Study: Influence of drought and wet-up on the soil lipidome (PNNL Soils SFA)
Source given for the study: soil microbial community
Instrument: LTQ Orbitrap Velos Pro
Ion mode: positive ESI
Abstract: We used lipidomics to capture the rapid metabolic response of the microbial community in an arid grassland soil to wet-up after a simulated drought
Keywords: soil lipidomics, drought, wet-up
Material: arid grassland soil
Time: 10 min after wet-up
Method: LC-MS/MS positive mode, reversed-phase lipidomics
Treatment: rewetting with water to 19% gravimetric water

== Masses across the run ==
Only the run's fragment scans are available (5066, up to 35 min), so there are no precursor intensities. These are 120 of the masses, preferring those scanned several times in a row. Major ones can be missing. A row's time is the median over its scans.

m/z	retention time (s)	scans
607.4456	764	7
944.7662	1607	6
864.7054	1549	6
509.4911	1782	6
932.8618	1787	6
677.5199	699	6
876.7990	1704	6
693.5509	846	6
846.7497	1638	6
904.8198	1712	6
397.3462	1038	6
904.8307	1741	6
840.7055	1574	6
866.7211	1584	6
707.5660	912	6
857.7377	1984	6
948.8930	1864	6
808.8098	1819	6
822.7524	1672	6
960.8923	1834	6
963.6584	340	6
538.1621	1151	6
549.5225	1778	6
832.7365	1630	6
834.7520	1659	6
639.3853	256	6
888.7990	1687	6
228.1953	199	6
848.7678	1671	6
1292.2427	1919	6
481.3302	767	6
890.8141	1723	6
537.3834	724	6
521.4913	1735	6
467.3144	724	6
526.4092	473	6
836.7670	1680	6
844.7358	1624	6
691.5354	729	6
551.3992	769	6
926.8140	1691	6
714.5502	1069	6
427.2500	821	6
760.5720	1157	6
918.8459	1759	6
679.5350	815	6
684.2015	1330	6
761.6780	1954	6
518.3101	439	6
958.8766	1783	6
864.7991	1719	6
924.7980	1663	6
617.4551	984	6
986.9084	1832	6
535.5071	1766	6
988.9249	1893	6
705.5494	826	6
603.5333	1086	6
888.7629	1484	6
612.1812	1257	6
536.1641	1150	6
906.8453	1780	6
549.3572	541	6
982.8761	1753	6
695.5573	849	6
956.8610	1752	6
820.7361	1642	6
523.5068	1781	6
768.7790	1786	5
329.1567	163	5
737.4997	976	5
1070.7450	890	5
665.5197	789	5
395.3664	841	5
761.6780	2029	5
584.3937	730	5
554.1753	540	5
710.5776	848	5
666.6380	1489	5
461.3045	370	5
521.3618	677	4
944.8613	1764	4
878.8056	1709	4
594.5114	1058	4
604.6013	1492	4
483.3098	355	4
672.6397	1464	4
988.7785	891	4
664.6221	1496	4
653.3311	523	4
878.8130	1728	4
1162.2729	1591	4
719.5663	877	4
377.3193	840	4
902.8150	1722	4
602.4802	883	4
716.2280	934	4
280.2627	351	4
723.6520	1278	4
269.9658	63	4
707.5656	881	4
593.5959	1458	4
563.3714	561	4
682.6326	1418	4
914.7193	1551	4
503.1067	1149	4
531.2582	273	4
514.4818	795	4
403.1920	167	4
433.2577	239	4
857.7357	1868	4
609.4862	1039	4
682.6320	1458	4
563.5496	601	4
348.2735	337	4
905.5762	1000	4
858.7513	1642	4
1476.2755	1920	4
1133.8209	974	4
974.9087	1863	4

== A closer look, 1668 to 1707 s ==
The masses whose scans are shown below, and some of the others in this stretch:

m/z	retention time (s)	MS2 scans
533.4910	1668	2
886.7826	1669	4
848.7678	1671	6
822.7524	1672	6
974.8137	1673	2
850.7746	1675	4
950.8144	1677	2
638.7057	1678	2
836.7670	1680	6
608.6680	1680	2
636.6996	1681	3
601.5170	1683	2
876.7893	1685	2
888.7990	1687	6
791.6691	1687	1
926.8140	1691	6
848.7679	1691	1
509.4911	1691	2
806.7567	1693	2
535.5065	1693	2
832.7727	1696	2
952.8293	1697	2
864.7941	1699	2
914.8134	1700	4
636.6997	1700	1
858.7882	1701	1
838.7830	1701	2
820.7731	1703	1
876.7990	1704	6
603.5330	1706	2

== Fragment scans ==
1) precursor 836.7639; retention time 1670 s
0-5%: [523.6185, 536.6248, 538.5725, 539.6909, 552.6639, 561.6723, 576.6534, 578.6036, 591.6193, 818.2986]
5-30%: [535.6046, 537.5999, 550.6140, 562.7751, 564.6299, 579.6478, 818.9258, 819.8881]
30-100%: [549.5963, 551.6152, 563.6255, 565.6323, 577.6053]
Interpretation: Ion formula C52H102NO6+; adduct and structure open. This scan alone may not settle the call.

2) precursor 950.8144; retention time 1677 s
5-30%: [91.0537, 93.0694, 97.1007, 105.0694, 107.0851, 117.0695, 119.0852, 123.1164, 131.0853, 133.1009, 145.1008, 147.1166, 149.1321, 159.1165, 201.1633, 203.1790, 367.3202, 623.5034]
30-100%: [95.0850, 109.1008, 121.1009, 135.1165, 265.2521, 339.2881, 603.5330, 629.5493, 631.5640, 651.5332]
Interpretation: Level 3: TG 58:7 | C61H104O6 | [M+NH4]+. Only the total of carbons and double bonds is known.
Peak formulas, by exact mass: 91.0537 C7H7+; 93.0694 C7H9+; 95.0850 C7H11+; 97.1007 C7H13+; 105.0694 C8H9+; 107.0851 C8H11+; 109.1008 C8H13+; 117.0695 C9H9+; 119.0852 C9H11+; 121.1009 C9H13+; 123.1164 C9H15+; 131.0853 C10H11+; 133.1009 C10H13+; 135.1165 C10H15+; 145.1008 C11H13+; 147.1166 C11H15+; 149.1321 C11H17+; 159.1165 C12H15+; 201.1633 C15H21+; 203.1790 C15H23+; 265.2521 C18H33O+; 339.2881 C21H39O3+; 367.3202 C23H43O3+; 603.5330 C39H71O4+; 623.5034 C41H67O4+; 629.5493 C41H73O4+; 631.5640 C41H75O4+; 651.5332 C43H71O4+

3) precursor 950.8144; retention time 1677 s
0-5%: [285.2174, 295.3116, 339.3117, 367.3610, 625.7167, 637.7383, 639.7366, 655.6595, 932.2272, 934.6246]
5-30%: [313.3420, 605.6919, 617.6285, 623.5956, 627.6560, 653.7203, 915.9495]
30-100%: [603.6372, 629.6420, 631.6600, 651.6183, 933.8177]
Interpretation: Ion formula probably C61H108NO6+.

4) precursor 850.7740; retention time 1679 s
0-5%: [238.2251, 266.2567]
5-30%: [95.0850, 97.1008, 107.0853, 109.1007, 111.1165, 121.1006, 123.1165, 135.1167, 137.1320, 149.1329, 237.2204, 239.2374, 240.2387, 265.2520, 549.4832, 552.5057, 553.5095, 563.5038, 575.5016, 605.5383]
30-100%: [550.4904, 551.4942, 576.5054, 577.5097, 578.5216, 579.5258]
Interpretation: Ion formula C53H102NO6+; adduct and structure open. What was isolated is the M+2 isotope of that ion.

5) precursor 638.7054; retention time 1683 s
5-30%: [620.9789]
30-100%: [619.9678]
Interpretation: Likely inorganic or metal-containing ion. This scan alone may not settle the call.

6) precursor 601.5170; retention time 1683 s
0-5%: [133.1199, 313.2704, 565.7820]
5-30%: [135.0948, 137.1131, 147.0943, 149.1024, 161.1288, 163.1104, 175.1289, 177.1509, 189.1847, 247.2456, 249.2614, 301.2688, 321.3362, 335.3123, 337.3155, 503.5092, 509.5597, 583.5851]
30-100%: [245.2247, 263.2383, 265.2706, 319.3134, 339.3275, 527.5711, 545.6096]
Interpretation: Ion formula probably C39H69O4+. Some main peaks are unassigned, so the spectrum may be mixed.

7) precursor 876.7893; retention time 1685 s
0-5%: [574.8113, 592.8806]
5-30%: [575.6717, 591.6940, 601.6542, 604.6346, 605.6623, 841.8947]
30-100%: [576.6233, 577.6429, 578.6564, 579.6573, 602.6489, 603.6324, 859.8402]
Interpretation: Ion formula probably C55H104NO6+. What was isolated is the M+2 isotope of that ion.

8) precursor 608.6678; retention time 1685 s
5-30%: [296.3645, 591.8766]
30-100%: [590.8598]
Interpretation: Ion formula probably C41H86NO+. This scan alone may not settle the call.

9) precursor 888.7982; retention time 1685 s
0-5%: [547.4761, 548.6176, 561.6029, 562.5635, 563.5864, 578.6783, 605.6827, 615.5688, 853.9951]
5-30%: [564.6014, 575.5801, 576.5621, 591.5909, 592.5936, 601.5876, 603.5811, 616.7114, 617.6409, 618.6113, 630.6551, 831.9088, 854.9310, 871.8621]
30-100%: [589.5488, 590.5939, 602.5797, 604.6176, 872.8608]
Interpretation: Ion formula probably C56H106NO6+.

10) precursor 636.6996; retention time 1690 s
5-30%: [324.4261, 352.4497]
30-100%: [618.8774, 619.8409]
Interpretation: Likely inorganic or metal-containing ion. This scan alone may not settle the call.

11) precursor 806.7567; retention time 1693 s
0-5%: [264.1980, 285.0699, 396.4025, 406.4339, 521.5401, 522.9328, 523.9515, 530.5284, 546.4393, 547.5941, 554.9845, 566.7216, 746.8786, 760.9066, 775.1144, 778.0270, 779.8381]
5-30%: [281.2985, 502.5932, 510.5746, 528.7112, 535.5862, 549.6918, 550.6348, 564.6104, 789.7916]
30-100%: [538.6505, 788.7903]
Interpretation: Ion formula probably C51H100NO5+.

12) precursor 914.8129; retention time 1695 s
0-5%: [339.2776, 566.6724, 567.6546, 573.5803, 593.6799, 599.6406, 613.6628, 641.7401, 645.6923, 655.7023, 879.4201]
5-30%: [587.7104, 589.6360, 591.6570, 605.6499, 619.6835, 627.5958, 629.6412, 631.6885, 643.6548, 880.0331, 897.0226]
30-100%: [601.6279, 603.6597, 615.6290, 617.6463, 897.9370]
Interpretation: Ion formula probably C58H108NO6+. Likely class: Glycerolipids.
Peak formulas, by exact mass: 601.6279 C42H81O+; 627.5958 C42H77NO2+•

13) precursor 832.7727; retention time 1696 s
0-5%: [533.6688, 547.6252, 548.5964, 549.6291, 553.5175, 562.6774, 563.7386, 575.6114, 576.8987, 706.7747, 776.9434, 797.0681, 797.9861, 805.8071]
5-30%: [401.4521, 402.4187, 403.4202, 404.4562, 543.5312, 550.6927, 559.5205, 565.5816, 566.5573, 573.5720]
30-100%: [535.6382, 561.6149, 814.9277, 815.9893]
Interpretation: Ion formula probably C53H102NO5+. This scan alone may not settle the call.

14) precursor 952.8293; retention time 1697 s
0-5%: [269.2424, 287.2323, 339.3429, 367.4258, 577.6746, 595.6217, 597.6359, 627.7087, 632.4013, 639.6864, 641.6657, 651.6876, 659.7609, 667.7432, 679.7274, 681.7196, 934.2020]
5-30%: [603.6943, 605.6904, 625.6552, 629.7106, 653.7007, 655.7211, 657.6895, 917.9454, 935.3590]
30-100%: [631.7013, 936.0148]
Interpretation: Ion formula probably C61H110NO6+.

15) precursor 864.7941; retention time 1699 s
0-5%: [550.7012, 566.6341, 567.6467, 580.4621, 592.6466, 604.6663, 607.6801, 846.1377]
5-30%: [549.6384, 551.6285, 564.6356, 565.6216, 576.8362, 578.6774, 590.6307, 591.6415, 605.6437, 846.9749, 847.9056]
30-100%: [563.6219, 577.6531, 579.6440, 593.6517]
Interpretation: Ion formula C54H106NO6+; adduct and structure open. Likely class: Glycerolipids. This scan alone may not settle the call.
Peak formulas, by exact mass: 579.6440 C40H83O+; 591.6415 C41H83O+

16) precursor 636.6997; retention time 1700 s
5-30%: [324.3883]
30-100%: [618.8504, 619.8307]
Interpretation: Likely inorganic or metal-containing ion. This scan alone may not settle the call.

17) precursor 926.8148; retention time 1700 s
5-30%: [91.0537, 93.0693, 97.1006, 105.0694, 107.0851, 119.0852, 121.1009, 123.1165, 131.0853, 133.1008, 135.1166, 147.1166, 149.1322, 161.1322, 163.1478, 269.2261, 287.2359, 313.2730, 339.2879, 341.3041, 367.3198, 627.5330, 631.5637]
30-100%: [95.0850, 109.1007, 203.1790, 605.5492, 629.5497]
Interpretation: triacylglycerol; TG 56:5; C59H104O6; [M+NH4]+. Sum composition; the individual chains are not resolved.
Peak formulas, by exact mass: 91.0537 C7H7+; 93.0693 C7H9+; 95.0850 C7H11+; 97.1006 C7H13+; 105.0694 C8H9+; 107.0851 C8H11+; 109.1007 C8H13+; 119.0852 C9H11+; 121.1009 C9H13+; 123.1165 C9H15+; 131.0853 C10H11+; 133.1008 C10H13+; 135.1166 C10H15+; 147.1166 C11H15+; 149.1322 C11H17+; 161.1322 C12H17+; 163.1478 C12H19+; 203.1790 C15H23+; 269.2261 C20H29+; 287.2359 C20H31O+; 313.2730 C19H37O3+; 339.2879 C21H39O3+; 341.3041 C21H41O3+; 367.3198 C23H43O3+; 605.5492 C39H73O4+; 627.5330 C41H71O4+; 629.5497 C41H73O4+; 631.5637 C41H75O4+

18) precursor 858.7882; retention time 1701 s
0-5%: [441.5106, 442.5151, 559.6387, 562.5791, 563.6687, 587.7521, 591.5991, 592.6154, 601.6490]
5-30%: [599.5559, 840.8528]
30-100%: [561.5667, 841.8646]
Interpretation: Ion formula probably C55H104NO5+. This scan alone may not settle the call. Some main peaks are unassigned, so the spectrum may be mixed.

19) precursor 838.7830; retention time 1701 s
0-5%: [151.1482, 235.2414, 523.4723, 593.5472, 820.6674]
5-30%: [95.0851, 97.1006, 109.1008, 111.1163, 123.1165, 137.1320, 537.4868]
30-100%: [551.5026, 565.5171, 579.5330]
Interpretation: Level 3: TG 49:0 | C52H100O6 | [M+NH4]+. Sum composition; the individual chains are not resolved.
Peak formulas, by exact mass: 95.0851 C7H11+; 97.1006 C7H13+; 109.1008 C8H13+; 111.1163 C8H15+; 123.1165 C9H15+; 137.1320 C10H17+; 523.4723 C33H63O4+; 537.4868 C34H65O4+; 551.5026 C35H67O4+; 565.5171 C36H69O4+; 579.5330 C37H71O4+

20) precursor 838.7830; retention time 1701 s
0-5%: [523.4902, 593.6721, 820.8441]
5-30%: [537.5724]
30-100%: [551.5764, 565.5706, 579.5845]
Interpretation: Ion formula probably C52H104NO6+.

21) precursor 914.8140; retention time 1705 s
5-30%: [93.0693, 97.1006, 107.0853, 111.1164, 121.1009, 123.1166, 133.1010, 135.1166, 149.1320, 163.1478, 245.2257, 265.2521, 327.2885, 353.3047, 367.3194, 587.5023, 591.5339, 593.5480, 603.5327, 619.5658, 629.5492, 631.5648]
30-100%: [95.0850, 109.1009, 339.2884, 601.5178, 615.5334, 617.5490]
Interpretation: Level 3: TG 55:4 | C58H104O6 | [M+NH4]+. Only the total of carbons and double bonds is known.
Peak formulas, by exact mass: 93.0693 C7H9+; 95.0850 C7H11+; 97.1006 C7H13+; 107.0853 C8H11+; 109.1009 C8H13+; 111.1164 C8H15+; 121.1009 C9H13+; 123.1166 C9H15+; 133.1010 C10H13+; 135.1166 C10H15+; 149.1320 C11H17+; 163.1478 C12H19+; 245.2257 C18H29+; 265.2521 C18H33O+; 327.2885 C20H39O3+; 339.2884 C21H39O3+; 353.3047 C22H41O3+; 367.3194 C23H43O3+; 587.5023 C38H67O4+; 591.5339 C38H71O4+; 593.5480 C38H73O4+; 601.5178 C39H69O4+; 603.5327 C39H71O4+; 615.5334 C40H71O4+; 617.5490 C40H73O4+; 619.5658 C40H75O4+; 629.5492 C41H73O4+; 631.5648 C41H75O4+

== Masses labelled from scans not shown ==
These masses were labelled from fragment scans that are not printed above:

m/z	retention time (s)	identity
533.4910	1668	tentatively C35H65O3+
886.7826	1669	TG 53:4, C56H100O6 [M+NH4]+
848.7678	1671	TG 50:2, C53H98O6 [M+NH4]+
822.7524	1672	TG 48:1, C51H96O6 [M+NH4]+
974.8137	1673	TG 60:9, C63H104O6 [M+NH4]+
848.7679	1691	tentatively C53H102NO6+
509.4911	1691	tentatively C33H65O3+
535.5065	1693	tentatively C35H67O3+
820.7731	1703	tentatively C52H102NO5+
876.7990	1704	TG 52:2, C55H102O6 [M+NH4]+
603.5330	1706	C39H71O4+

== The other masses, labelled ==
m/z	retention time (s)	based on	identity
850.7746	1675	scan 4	perhaps an isotope peak of C53H102NO6+
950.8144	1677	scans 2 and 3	TG 58:7, C61H104O6 [M+NH4]+
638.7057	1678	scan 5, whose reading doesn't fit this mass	unassigned
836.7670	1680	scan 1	probably C52H102NO6+
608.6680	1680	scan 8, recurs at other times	tentatively C41H86NO+ (perhaps background, or a peak's tail)
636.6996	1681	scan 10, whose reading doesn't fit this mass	unassigned
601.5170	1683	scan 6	tentatively C39H69O4+ (the spectrum may be mixed)
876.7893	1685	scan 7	perhaps an isotope peak of C55H104NO6+
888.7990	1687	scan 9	tentatively C56H106NO6+
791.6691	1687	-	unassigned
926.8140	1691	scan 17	TG 56:5, C59H104O6 [M+NH4]+
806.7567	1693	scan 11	tentatively C51H100NO5+
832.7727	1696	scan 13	tentatively C53H102NO5+
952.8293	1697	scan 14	tentatively C61H110NO6+
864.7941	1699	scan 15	probably C54H106NO6+
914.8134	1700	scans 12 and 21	TG 55:4, C58H104O6 [M+NH4]+
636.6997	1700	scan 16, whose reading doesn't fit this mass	unassigned
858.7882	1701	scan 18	tentatively C55H104NO5+ (the spectrum may be mixed)
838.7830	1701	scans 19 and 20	TG 49:0, C52H100O6 [M+NH4]+